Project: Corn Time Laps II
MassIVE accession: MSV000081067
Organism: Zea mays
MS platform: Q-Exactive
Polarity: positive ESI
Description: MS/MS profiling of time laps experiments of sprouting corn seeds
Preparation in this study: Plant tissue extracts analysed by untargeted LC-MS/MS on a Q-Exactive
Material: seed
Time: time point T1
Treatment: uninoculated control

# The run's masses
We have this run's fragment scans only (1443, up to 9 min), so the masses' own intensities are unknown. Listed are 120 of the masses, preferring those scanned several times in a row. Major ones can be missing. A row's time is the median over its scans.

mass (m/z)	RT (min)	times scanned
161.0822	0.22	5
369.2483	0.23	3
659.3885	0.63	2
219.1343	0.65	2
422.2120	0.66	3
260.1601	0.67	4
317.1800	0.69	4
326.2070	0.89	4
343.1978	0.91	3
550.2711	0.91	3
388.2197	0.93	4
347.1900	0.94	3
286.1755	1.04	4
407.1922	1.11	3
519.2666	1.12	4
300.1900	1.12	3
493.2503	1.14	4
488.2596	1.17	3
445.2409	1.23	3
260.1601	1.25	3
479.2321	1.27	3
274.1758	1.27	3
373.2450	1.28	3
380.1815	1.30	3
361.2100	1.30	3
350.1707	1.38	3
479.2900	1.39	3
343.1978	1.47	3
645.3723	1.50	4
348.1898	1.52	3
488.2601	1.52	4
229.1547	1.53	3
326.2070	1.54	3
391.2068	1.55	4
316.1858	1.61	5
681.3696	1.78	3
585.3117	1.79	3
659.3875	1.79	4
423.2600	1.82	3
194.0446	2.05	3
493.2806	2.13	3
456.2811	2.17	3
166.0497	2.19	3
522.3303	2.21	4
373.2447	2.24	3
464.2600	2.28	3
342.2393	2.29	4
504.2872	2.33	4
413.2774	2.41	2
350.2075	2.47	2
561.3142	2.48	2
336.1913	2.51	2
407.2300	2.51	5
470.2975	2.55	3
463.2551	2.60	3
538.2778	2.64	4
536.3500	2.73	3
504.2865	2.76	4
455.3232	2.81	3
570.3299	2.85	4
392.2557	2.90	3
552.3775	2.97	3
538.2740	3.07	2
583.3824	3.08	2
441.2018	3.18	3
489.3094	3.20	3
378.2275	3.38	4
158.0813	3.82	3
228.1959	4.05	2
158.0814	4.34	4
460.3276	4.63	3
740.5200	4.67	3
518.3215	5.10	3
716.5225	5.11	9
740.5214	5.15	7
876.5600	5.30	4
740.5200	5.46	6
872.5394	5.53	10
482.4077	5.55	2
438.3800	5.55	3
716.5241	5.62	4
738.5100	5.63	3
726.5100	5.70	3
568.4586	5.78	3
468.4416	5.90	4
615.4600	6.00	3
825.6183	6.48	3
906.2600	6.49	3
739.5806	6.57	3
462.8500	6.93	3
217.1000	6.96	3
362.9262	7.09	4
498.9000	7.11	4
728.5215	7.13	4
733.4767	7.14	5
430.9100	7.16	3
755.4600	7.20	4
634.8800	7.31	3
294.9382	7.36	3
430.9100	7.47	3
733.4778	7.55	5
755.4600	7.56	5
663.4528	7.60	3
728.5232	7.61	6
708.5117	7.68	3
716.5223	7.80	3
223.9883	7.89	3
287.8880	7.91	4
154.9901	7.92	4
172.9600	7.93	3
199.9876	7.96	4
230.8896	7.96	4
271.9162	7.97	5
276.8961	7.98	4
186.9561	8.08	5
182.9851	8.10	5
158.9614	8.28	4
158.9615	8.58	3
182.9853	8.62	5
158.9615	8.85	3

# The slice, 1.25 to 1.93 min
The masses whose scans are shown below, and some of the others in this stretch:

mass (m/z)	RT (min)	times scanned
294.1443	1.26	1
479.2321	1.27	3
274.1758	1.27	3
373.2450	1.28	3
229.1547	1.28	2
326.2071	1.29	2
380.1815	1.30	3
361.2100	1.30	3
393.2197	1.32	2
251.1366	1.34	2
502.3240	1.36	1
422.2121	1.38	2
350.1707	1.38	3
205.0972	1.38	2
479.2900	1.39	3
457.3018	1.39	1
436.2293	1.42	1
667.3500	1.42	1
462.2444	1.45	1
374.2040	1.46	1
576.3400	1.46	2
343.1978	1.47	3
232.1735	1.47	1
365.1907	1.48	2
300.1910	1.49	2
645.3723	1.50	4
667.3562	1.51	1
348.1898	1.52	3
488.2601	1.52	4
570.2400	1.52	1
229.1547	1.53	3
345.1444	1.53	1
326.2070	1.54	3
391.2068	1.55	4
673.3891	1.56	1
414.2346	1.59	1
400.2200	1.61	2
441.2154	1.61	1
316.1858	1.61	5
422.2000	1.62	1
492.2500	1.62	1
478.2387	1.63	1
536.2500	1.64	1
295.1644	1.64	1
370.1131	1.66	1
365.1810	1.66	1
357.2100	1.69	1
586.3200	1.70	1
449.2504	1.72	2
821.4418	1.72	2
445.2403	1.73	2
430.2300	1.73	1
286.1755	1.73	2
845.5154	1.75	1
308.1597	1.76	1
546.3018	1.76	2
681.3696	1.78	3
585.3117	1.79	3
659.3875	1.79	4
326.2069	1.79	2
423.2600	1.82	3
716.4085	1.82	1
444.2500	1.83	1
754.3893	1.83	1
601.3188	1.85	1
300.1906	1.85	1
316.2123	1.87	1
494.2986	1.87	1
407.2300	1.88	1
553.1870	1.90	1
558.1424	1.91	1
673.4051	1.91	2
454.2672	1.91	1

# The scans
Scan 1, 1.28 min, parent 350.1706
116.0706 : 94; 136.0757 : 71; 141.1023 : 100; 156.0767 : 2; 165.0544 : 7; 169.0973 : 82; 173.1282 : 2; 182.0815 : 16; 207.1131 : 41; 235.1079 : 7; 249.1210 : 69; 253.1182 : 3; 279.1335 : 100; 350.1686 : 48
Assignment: Likely Ala-Tyr-Pro, CC(N)C(=O)NC(Cc1ccc(O)cc1)C(=O)N1CCCC1C(=O)O or a close isomer (C17H23N3O5, [M+H]+). (p = 0.70). Likely class: Carboxylic acids and derivatives.
Peak formulas, by exact mass: 350.1686 C17H24N3O5+ precursor; 279.1335 C14H19N2O4+ (loss of C3H5NO); 235.1079 C12H15N2O3+ (loss of C5H9NO2); 207.1131 C11H15N2O2+ (loss of C6H9NO3); 182.0815 C9H12NO3+ (loss of C8H12N2O2); 169.0973 C8H13N2O2+ (loss of C9H11NO3); 165.0544 C9H9O3+ (loss of C8H15N3O2); 141.1023 C7H13N2O+; 136.0757 C8H10NO+; 116.0706 C5H10NO2+

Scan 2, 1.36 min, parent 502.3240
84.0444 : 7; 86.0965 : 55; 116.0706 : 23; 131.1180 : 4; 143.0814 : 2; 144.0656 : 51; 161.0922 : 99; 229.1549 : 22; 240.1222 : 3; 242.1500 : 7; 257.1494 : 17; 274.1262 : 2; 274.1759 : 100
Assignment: Tentative composition C23H44N5O7+. (p = 0.70).
Peak formulas, by exact mass: 274.1759 C12H24N3O4+; 257.1494 C12H21N2O4+; 242.1500 C11H20N3O3+; 229.1549 C11H21N2O3+; 161.0922 C6H13N2O3+; 144.0656 C6H10NO3+; 116.0706 C5H10NO2+; 86.0965 C5H12N+; 84.0444 C4H6NO+

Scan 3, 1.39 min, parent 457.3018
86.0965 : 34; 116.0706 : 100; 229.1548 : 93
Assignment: Ion formula C22H41N4O6+; adduct and structure open. (p = 0.98).
Peak formulas, by exact mass: 229.1548 C11H21N2O3+; 116.0706 C5H10NO2+; 86.0965 C5H12N+

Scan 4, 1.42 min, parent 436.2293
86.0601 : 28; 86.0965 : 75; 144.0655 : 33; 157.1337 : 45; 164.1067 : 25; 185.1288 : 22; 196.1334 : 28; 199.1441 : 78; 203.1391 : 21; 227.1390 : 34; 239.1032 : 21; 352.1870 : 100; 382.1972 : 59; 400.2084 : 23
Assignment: Ion C18H34N3O9+, likely [M+H]+ of C18H33N3O9; structure open. (p = 0.74).
Peak formulas, by exact mass: 400.2084 C18H30N3O7+ (loss of 2 H2O); 382.1972 C18H28N3O6+ (loss of 3 H2O); 352.1870 C17H26N3O5+; 239.1032 C11H15N2O4+; 227.1390 C11H19N2O3+; 203.1391 C9H19N2O3+; 199.1441 C10H19N2O2+; 196.1334 C11H18NO2+; 185.1288 C9H17N2O2+; 164.1067 C10H14NO+; 157.1337 C8H17N2O+; 144.0655 C6H10NO3+; 86.0965 C5H12N+; 86.0601 C4H8NO+

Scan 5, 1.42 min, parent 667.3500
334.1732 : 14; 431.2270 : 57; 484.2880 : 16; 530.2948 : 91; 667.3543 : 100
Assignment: Ion C31H48N8NaO7+, likely [M+Na]+ of C31H48N8O7; structure open. This ion alone may not settle the call. (p = 0.77)

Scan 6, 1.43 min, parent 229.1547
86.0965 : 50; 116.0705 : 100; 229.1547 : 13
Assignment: Ion C11H21N2O3+, likely [M+H]+ of C11H20N2O3; structure open. (p = 0.99). Likely class: Carboxylic acids and derivatives.
Chance of each structure for C11H20N2O3 [M+H]+: 0.29 H-Ile-Pro-OH, CCC(C)C(N)C(=O)N1CCCC1C(=O)O; 0.17 Leucylproline, CC(C)CC(N)C(=O)N1CCCC1C(=O)O; 0.54 none of these
Peak formulas, by exact mass: 229.1547 C11H21N2O3+ precursor; 116.0705 C5H10NO2+ (loss of C6H11NO); 86.0965 C5H12N+ (loss of C6H9NO3)

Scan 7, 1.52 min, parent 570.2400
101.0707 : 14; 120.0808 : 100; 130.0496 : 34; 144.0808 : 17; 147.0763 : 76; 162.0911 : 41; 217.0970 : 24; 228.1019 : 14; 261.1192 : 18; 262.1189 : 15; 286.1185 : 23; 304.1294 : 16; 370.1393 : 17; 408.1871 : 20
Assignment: Losses from the precursor: C6H10O5 to 408.1871. Small ions: 147.0763 C5H11N2O3+, 144.0808 C10H10N+, 130.0496 C5H8NO3+, 120.0808 C8H10N+, 101.0707 C4H9N2O+. No formula scored well. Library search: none.

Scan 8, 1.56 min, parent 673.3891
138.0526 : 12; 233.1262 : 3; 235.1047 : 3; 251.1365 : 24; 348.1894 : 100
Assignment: Ion formula C32H54N6NaO8+; adduct and structure open. (p = 0.99).
Peak formulas, by exact mass: 251.1365 C11H20N2NaO3+; 138.0526 C5H9NNaO2+

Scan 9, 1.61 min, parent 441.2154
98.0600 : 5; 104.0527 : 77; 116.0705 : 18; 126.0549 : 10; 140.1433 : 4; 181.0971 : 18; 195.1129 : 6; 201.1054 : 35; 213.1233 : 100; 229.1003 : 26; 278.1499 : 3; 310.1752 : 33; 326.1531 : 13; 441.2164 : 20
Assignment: Ion C20H33N4O5S+, likely [M+H]+ of C20H32N4O5S; structure open. (p = 1.00).
Chance of each structure for C20H32N4O5S [M+H]+: 0.22 CSCCC(N)C(=O)N1CCCC1C(=O)N1CCCC1C(=O)N1CCCC1C(=O)O (in silico); 0.78 none of these
Peak formulas, by exact mass: 441.2164 C20H33N4O5S+ precursor; 326.1531 C15H24N3O3S+ (loss of C5H9NO2); 310.1752 C15H24N3O4+ (loss of C5H9NOS); 213.1233 C10H17N2O3+; 201.1054 C9H17N2OS+; 195.1129 C10H15N2O2+; 181.0971 C9H13N2O2+; 126.0549 C6H8NO2+; 116.0705 C5H10NO2+; 104.0527 C4H10NS+; 98.0600 C5H8NO+

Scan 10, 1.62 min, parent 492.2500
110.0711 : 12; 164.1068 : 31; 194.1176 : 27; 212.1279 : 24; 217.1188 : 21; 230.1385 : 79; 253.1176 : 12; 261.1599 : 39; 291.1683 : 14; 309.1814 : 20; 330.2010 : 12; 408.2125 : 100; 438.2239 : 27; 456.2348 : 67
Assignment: Small ions: 110.0711 C5H8N3+. No formula scored well. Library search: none.

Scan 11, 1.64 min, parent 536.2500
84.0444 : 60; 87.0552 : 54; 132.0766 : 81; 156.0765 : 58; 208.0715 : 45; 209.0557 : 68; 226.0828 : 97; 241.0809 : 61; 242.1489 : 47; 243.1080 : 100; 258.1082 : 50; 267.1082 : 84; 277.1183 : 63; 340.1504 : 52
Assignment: Small ions: 156.0765 C6H10N3O2+, 87.0552 C3H7N2O+, 84.0444 C4H6NO+. No formula scored well. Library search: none.

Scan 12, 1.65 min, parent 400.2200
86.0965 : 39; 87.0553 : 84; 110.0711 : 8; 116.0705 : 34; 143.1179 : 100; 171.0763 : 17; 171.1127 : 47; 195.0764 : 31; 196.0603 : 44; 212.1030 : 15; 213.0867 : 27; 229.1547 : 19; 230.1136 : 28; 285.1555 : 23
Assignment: Ion C17H30N5O6+, likely [M+H]+ of C17H29N5O6; structure open. (p = 0.97).
Chance of each structure for C17H29N5O6 [M+H]+: 0.13 CC(C)CC(NC(=O)CN)C(=O)NC(CC(N)=O)C(=O)N1CCCC1C(=O)O (in silico); 0.03 CCC(C)C(NC(=O)CN)C(=O)NC(CC(N)=O)C(=O)N1CCCC1C(=O)O (in silico); 0.84 none of these
Peak formulas, by exact mass: 285.1555 C12H21N4O4+ (loss of C5H9NO2); 230.1136 C9H16N3O4+ (loss of C8H14N2O2); 229.1547 C11H21N2O3+ (loss of C6H9N3O3); 213.0867 C9H13N2O4+ (loss of C8H17N3O2); 212.1030 C9H14N3O3+ (loss of C8H16N2O3); 196.0603 C9H10NO4+; 195.0764 C9H11N2O3+; 171.1127 C8H15N2O2+; 171.0763 C7H11N2O3+; 143.1179 C7H15N2O+; 116.0705 C5H10NO2+; 110.0711 C5H8N3+; 87.0553 C3H7N2O+; 86.0965 C5H12N+

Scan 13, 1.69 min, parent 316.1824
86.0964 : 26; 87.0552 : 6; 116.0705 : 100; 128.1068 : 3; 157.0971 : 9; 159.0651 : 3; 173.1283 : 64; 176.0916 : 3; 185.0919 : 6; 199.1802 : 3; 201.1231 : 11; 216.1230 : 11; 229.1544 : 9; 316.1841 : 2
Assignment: Small ions: 116.0705 C5H10NO2+, 87.0552 C3H7N2O+, 86.0964 C5H12N+. No formula scored well. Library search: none.

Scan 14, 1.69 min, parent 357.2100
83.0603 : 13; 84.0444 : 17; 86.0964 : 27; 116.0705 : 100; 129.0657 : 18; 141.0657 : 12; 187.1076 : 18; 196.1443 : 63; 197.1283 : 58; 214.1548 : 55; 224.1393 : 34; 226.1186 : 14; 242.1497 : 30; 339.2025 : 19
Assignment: Ion C16H29N4O5+, likely [M+H]+ of C16H28N4O5; structure open. (p = 0.73).
Peak formulas, by exact mass: 339.2025 C16H27N4O4+ (loss of H2O); 242.1497 C11H20N3O3+ (loss of C5H9NO2); 226.1186 C10H16N3O3+ (loss of C6H13NO2); 224.1393 C11H18N3O2+ (loss of C5H11NO3); 214.1548 C10H20N3O2+ (loss of C6H9NO3); 197.1283 C10H17N2O2+ (loss of C6H12N2O3); 196.1443 C10H18N3O+ (loss of C6H11NO4); 187.1076 C8H15N2O3+ (loss of C8H14N2O2); 141.0657 C6H9N2O2+; 129.0657 C5H9N2O2+; 116.0705 C5H10NO2+; 86.0964 C5H12N+; 84.0444 C4H6NO+; 83.0603 C4H7N2+

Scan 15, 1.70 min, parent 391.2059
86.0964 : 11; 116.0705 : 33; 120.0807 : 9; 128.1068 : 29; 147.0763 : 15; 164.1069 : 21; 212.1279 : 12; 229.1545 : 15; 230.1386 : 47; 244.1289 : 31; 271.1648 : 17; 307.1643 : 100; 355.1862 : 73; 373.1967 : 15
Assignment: Ion C17H31N2O8+, likely [M+H]+ of C17H30N2O8; structure open. A better scan would help confirm this. (p = 0.77).
Chance of each structure for C17H30N2O8 [M+H]+: 0.11 CC(C)CC(NCC(=O)C(O)C(O)C(O)CO)C(=O)N1CCCC1C(=O)O (in silico); 0.89 none of these
Peak formulas, by exact mass: 373.1967 C17H29N2O7+ (loss of H2O); 355.1862 C17H27N2O6+ (loss of 2 H2O); 307.1643 C16H23N2O4+; 271.1648 C13H23N2O4+ (loss of C4H8O4); 230.1386 C11H20NO4+ (loss of C6H11NO4); 229.1545 C11H21N2O3+ (loss of C6H10O5); 212.1279 C11H18NO3+ (loss of C6H13NO5); 164.1069 C10H14NO+; 147.0763 C5H11N2O3+; 128.1068 C7H14NO+; 120.0807 C8H10N+; 116.0705 C5H10NO2+; 86.0964 C5H12N+

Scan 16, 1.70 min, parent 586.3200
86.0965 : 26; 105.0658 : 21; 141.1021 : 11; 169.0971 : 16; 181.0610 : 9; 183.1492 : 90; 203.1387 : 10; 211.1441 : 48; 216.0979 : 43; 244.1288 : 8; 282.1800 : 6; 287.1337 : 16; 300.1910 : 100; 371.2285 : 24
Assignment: Ion C25H44N7O9+, likely [M+H]+ of C25H43N7O9; structure open. (p = 0.77).
Peak formulas, by exact mass: 300.1910 C14H26N3O4+; 244.1288 C10H18N3O4+; 216.0979 C8H14N3O4+; 211.1441 C11H19N2O2+; 203.1387 C9H19N2O3+; 183.1492 C10H19N2O+; 181.0610 C8H9N2O3+; 169.0971 C8H13N2O2+; 141.1021 C7H13N2O+; 105.0658 C3H9N2O2+; 86.0965 C5H12N+

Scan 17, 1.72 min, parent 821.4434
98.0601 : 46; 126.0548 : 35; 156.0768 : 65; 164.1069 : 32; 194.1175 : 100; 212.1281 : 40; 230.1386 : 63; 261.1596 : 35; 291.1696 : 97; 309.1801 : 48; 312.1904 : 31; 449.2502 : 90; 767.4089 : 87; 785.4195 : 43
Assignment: Small ions: 98.0601 C5H8NO+. No formula scored well. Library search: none.

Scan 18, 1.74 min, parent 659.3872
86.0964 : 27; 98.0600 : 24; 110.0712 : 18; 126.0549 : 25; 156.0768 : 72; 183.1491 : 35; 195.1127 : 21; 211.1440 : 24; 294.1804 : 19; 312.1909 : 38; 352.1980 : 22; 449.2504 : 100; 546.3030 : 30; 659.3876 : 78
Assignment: Ion C32H51N8O7+, likely [M+H]+ of C32H50N8O7; structure open. (p = 0.85).
Chance of each structure for C32H50N8O7 [M+H]+: 0.08 CC(C)CC(N)C(=O)N1CCCC1C(=O)N1CCCC1C(=O)N1CCCC1C(=O)NC(C(=O)NC(Cc1cnc[nH]1)C(=O)O)C(C)C (in silico); 0.04 CCC(C)C(N)C(=O)N1CCCC1C(=O)N1CCCC1C(=O)N1CCCC1C(=O)NC(C(=O)NC(Cc1cnc[nH]1)C(=O)O)C(C)C (in silico); 0.88 none of these
Peak formulas, by exact mass: 659.3876 C32H51N8O7+ precursor; 546.3030 C26H40N7O6+ (loss of C6H11NO); 449.2504 C21H33N6O5+; 352.1980 C16H26N5O4+; 312.1909 C15H26N3O4+; 294.1804 C15H24N3O3+; 211.1440 C11H19N2O2+; 195.1127 C10H15N2O2+; 183.1491 C10H19N2O+; 156.0768 C6H10N3O2+; 126.0549 C6H8NO2+; 110.0712 C5H8N3+; 98.0600 C5H8NO+; 86.0964 C5H12N+

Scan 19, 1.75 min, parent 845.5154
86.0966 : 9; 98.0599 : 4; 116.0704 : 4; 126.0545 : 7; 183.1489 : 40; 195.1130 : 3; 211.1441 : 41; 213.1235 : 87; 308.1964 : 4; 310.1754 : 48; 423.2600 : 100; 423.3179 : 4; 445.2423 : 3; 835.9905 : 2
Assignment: Ion formula C42H69N8O10+; adduct and structure open. (p = 0.98).
Peak formulas, by exact mass: 310.1754 C15H24N3O4+; 308.1964 C16H26N3O3+; 213.1235 C10H17N2O3+; 211.1441 C11H19N2O2+; 183.1489 C10H19N2O+; 126.0545 C6H8NO2+; 116.0704 C5H10NO2+; 98.0599 C5H8NO+; 86.0966 C5H12N+

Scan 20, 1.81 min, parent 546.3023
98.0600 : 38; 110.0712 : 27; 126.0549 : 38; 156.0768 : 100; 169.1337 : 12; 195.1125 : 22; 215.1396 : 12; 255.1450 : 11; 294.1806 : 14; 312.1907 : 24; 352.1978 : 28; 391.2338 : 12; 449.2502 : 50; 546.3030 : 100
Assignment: Ion C26H40N7O6+, likely [M+H]+ of C26H39N7O6; structure open. (p = 0.99). Likely class: Polypeptides.
Chance of each structure for C26H39N7O6 [M+H]+: 0.22 CC(C)C(NC(=O)C1CCCN1C(=O)C1CCCN1C(=O)C1CCCN1)C(=O)NC(Cc1cnc[nH]1)C(=O)O (in silico); 0.78 none of these
Peak formulas, by exact mass: 546.3030 C26H40N7O6+ precursor; 449.2502 C21H33N6O5+ (loss of C5H7NO); 391.2338 C20H31N4O4+ (loss of C6H9N3O2); 352.1978 C16H26N5O4+ (loss of C10H14N2O2); 312.1907 C15H26N3O4+; 294.1806 C15H24N3O3+; 255.1450 C11H19N4O3+; 215.1396 C10H19N2O3+; 195.1125 C10H15N2O2+; 169.1337 C9H17N2O+; 156.0768 C6H10N3O2+; 126.0549 C6H8NO2+; 110.0712 C5H8N3+; 98.0600 C5H8NO+

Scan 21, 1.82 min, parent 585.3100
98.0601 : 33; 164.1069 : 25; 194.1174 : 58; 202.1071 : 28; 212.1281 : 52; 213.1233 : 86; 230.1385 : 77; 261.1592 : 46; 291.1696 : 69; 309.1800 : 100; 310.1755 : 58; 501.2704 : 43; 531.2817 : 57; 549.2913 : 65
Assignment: Ion C27H45N4O10+, likely [M+H]+ of C27H44N4O10; structure open. (p = 0.88).
Chance of each structure for C27H44N4O10 [M+H]+: 0.11 CC(C)CC(NCC(=O)C(O)C(O)C(O)CO)C(=O)N1CCCC1C(=O)N1CCCC1C(=O)N1CCCC1C(=O)O (in silico); 0.03 CCC(C)C(NCC(=O)C(O)C(O)C(O)CO)C(=O)N1CCCC1C(=O)N1CCCC1C(=O)N1CCCC1C(=O)O (in silico); 0.86 none of these
Peak formulas, by exact mass: 549.2913 C27H41N4O8+ (loss of 2 H2O); 531.2817 C27H39N4O7+ (loss of 3 H2O); 310.1755 C15H24N3O4+; 309.1800 C16H25N2O4+; 291.1696 C16H23N2O3+; 261.1592 C15H21N2O2+; 230.1385 C11H20NO4+; 213.1233 C10H17N2O3+; 212.1281 C11H18NO3+; 202.1071 C9H16NO4+; 194.1174 C11H16NO2+; 164.1069 C10H14NO+; 98.0601 C5H8NO+

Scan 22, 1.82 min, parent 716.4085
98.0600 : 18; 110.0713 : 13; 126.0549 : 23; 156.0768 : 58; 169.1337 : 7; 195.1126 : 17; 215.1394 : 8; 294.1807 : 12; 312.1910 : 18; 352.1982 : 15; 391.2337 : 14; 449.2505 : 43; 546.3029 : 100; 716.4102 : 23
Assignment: Small ions: 169.1337 C9H17N2O+. No formula scored well. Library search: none.

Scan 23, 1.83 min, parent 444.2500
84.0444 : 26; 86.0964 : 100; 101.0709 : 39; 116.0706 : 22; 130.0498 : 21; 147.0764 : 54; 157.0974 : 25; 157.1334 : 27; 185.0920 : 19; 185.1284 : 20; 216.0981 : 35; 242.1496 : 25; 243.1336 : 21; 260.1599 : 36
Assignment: Small ions: 157.0974 C7H13N2O2+, 147.0764 C5H11N2O3+, 130.0498 C5H8NO3+, 116.0706 C5H10NO2+, 101.0709 C4H9N2O+, 86.0964 C5H12N+, 84.0444 C4H6NO+. Formula candidates: C24H34N3O5+ 0.17. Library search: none.

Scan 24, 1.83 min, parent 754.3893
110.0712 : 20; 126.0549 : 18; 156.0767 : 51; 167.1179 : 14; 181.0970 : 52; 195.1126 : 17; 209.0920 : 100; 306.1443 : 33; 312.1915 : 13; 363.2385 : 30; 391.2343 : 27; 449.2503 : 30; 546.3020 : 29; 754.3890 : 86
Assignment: Ion C36H52N9O9+, likely [M+H]+ of C36H51N9O9; structure open. (p = 0.76).
Chance of each structure for C36H51N9O9 [M+H]+: 0.22 CC(C)C(NC(=O)C1CCCN1C(=O)C1CCCN1C(=O)C1CCCN1C(=O)C1CCCN1C(=O)C1CCC(=O)N1)C(=O)NC(Cc1cnc[nH]1)C(=O)O (in silico); 0.78 none of these
Peak formulas, by exact mass: 754.3890 C36H52N9O9+ precursor; 306.1443 C15H20N3O4+; 209.0920 C10H13N2O3+; 195.1126 C10H15N2O2+; 181.0970 C9H13N2O2+; 167.1179 C9H15N2O+; 156.0767 C6H10N3O2+; 126.0549 C6H8NO2+; 110.0712 C5H8N3+

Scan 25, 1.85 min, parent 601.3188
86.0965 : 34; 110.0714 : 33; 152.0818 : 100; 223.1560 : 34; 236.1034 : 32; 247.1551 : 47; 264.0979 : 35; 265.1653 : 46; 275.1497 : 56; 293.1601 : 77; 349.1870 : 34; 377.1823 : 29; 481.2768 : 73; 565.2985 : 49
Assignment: Tentative composition C26H45N6O10+. (p = 0.56).
Peak formulas, by exact mass: 565.2985 C26H41N6O8+ (loss of 2 H2O); 264.0979 C12H14N3O4+; 236.1034 C11H14N3O3+; 223.1560 C11H19N4O+; 152.0818 C7H10N3O+; 110.0714 C5H8N3+; 86.0965 C5H12N+

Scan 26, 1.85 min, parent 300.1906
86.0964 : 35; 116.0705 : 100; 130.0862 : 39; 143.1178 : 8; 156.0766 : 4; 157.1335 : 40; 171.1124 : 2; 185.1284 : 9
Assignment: Ion C14H26N3O4+, likely [M+H]+ of C14H25N3O4; structure open. A better scan would help confirm this. (p = 0.82).
Chance of each structure for C14H25N3O4 [M+H]+: 0.09 Ala-Ile-Pro, CCC(C)C(NC(=O)C(C)N)C(=O)N1CCCC1C(=O)O; 0.08 Ala-Leu-Pro, CC(C)CC(NC(=O)C(C)N)C(=O)N1CCCC1C(=O)O; 0.83 none of these
Peak formulas, by exact mass: 185.1284 C9H17N2O2+ (loss of C5H9NO2); 157.1335 C8H17N2O+ (loss of C6H9NO3); 143.1178 C7H15N2O+ (loss of C7H11NO3); 130.0862 C6H12NO2+ (loss of C8H14N2O2); 116.0705 C5H10NO2+ (loss of C9H16N2O2); 86.0964 C5H12N+

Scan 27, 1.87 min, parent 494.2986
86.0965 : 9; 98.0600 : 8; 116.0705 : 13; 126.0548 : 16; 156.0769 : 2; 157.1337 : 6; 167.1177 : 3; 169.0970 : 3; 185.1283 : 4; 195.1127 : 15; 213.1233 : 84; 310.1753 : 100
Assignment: Small ions: 157.1337 C8H17N2O+, 116.0705 C5H10NO2+, 86.0965 C5H12N+. No formula scored well. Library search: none.

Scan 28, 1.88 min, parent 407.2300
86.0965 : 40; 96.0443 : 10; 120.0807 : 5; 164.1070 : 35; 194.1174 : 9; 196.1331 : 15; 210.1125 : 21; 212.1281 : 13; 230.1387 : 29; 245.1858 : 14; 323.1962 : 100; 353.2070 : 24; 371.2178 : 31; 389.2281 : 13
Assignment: Tentatively Phe-Leu-Gln, CC(C)CC(NC(=O)C(N)Cc1ccccc1)C(=O)NC(CCC(N)=O)C(=O)O or a related isomer (C20H30N4O5, [M+H]+). A better scan would help confirm this. (p = 0.51).
Peak formulas, by exact mass: 353.2070 C18H29N2O5+ (loss of C2H2N2); 323.1962 C17H27N2O4+ (loss of C3H4N2O); 245.1858 C12H25N2O3+ (loss of C8H6N2O2); 230.1387 C11H20NO4+ (loss of C9H11N3O); 212.1281 C11H18NO3+ (loss of C9H13N3O2); 210.1125 C11H16NO3+ (loss of C9H15N3O2); 196.1331 C11H18NO2+; 194.1174 C11H16NO2+; 164.1070 C10H14NO+; 120.0807 C8H10N+; 96.0443 C5H6NO+; 86.0965 C5H12N+

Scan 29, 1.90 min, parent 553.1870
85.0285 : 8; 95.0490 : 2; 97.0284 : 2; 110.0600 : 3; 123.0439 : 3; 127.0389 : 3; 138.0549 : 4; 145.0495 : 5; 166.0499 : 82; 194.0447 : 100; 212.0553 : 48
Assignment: Tentatively DIBOA dihexose, COc1ccc2c(c1)OC(OC1OC(CO)C(O)C(OC3OC(CO)C(O)C(O)C3O)C1O)C(=O)N2O or a related isomer (C21H29NO15, [M+NH4]+). (p = 0.53).
Chance of each structure for C21H29NO15 [M+NH4]+: 0.26 DIBOA dihexose, COc1ccc2c(c1)OC(OC1OC(CO)C(O)C(OC3OC(CO)C(O)C(O)C3O)C1O)C(=O)N2O; 0.13 COc1ccc2c(c1)OC(OC1OC(CO)C(O)C(O)C1O)C(=O)N2OC1OC(CO)C(O)C(O)C1O; 0.05 COc1ccc2c(c1)OC(OC1OC(COC3OC(CO)C(O)C(O)C3O)C(O)C(O)C1O)C(=O)N2O (in silico); 0.03 COc1ccc2c(c1)OC(OC1OC(CO)C(OC3OC(CO)C(O)C(O)C3O)C(O)C1O)C(=O)N2O (in silico); 0.03 DIMBOA + O-Hex-Hex, COc1ccc2c(c1)OC(OC1OC(CO)C(O)C(O)C1OC1OC(CO)C(O)C(O)C1O)C(=O)N2O (in silico); 0.50 none of these
Peak formulas, by exact mass: 212.0553 C9H10NO5+; 194.0447 C9H8NO4+; 166.0499 C8H8NO3+; 145.0495 C6H9O4+; 85.0285 C4H5O2+

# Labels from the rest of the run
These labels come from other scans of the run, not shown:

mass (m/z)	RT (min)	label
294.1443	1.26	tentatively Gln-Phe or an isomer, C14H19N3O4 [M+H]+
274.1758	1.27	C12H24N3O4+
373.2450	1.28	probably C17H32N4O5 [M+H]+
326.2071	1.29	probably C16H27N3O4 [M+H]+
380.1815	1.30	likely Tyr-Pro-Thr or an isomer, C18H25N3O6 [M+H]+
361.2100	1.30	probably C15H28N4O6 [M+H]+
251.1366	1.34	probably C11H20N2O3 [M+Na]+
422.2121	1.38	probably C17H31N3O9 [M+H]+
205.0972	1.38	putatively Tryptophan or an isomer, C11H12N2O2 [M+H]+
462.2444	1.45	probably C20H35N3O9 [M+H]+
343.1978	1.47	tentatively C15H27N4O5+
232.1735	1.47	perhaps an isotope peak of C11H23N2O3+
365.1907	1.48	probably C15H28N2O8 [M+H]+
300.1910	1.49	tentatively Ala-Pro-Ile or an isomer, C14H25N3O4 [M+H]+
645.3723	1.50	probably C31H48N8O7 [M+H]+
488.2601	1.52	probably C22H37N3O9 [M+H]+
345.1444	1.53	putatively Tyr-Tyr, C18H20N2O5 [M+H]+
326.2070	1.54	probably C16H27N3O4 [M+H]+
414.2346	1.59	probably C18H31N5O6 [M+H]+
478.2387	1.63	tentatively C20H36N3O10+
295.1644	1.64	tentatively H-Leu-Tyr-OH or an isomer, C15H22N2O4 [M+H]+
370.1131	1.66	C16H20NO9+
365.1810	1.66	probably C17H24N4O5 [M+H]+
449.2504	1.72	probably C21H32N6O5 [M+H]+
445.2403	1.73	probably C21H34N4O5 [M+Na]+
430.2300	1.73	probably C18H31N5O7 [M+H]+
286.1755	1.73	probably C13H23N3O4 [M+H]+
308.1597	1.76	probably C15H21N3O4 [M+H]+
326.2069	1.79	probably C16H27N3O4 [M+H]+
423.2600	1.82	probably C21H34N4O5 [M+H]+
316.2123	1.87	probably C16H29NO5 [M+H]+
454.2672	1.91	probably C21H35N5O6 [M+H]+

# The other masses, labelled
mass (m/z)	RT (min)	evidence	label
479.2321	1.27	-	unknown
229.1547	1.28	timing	probably [M+H]+ of the molecule that gives 251.1366 (C11H20N2O3)
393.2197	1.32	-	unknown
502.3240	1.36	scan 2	tentatively C23H44N5O7+
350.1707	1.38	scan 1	likely Ala-Tyr-Pro or an isomer, C17H23N3O5 [M+H]+
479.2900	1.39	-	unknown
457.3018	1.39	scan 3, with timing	probably [2M+H]+ of the molecule that gives 251.1366 (C11H20N2O3)
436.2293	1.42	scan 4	probably C18H33N3O9 [M+H]+
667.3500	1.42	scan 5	probably C31H48N8O7 [M+Na]+
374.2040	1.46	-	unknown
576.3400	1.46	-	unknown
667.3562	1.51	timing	probably [M+Na]+ of the molecule that gives 645.3723 (C31H48N8O7)
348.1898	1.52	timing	probably [M+Na]+ of the molecule that gives 326.2070 (C16H27N3O4)
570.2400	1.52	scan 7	unknown
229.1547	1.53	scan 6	probably C11H20N2O3 [M+H]+
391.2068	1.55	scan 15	probably C17H30N2O8 [M+H]+
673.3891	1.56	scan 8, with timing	probably [2M+Na]+ of the molecule that gives 326.2070 (C16H27N3O4)
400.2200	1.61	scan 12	probably C17H29N5O6 [M+H]+
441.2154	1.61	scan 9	probably C20H32N4O5S [M+H]+
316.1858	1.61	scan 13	unknown
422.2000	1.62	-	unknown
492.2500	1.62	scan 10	unknown
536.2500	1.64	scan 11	unknown
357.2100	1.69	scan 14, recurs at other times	probably C16H28N4O5 [M+H]+ (perhaps background, or a peak's tail)
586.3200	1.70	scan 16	probably C25H43N7O9 [M+H]+
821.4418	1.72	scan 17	unknown
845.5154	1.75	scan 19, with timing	probably [2M+H]+ of the molecule that gives 423.2600 (C21H34N4O5)
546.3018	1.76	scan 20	probably C26H39N7O6 [M+H]+
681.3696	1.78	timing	probably [M+Na]+ of the molecule that gives 659.3875 (C32H50N8O7)
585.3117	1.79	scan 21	probably C27H44N4O10 [M+H]+
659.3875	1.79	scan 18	probably C32H50N8O7 [M+H]+
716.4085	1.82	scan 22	unknown
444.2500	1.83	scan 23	unknown
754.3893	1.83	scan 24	probably C36H51N9O9 [M+H]+
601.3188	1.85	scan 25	tentatively C26H45N6O10+
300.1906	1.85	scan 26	probably C14H25N3O4 [M+H]+
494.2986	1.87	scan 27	unknown
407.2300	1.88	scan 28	tentatively Phe-Leu-Gln or an isomer, C20H30N4O5 [M+H]+
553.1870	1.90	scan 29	tentatively DIBOA dihexose or an isomer, C21H29NO15 [M+NH4]+
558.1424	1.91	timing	probably [M+Na]+ of the molecule that gives 553.1870 (tentatively DIBOA dihexose or an isomer)
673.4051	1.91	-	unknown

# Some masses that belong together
- At 1.34 min, 3 masses probably come from one molecule, C11H20N2O3: 251.1366 [M+Na]+, 229.1547 [M+H]+ and 457.3018 [2M+H]+.
- At 1.50 min, 2 masses probably come from one molecule, C31H48N8O7: 645.3723 [M+H]+ and 667.3562 [M+Na]+.
- At 1.54 min, 3 masses probably come from one molecule, C16H27N3O4: 326.2070 [M+H]+, 348.1898 [M+Na]+ and 673.3891 [2M+Na]+.
- At 1.79 min, 2 masses probably come from one molecule, C32H50N8O7: 659.3875 [M+H]+ and 681.3696 [M+Na]+.
- At 1.82 min, 2 masses probably come from one molecule, C21H34N4O5: 423.2600 [M+H]+ and 845.5154 [2M+H]+.
- At 1.90 min, 2 masses probably come from one molecule, tentatively DIBOA dihexose or an isomer (C21H29NO15): 553.1870 [M+NH4]+ and 558.1424 [M+Na]+.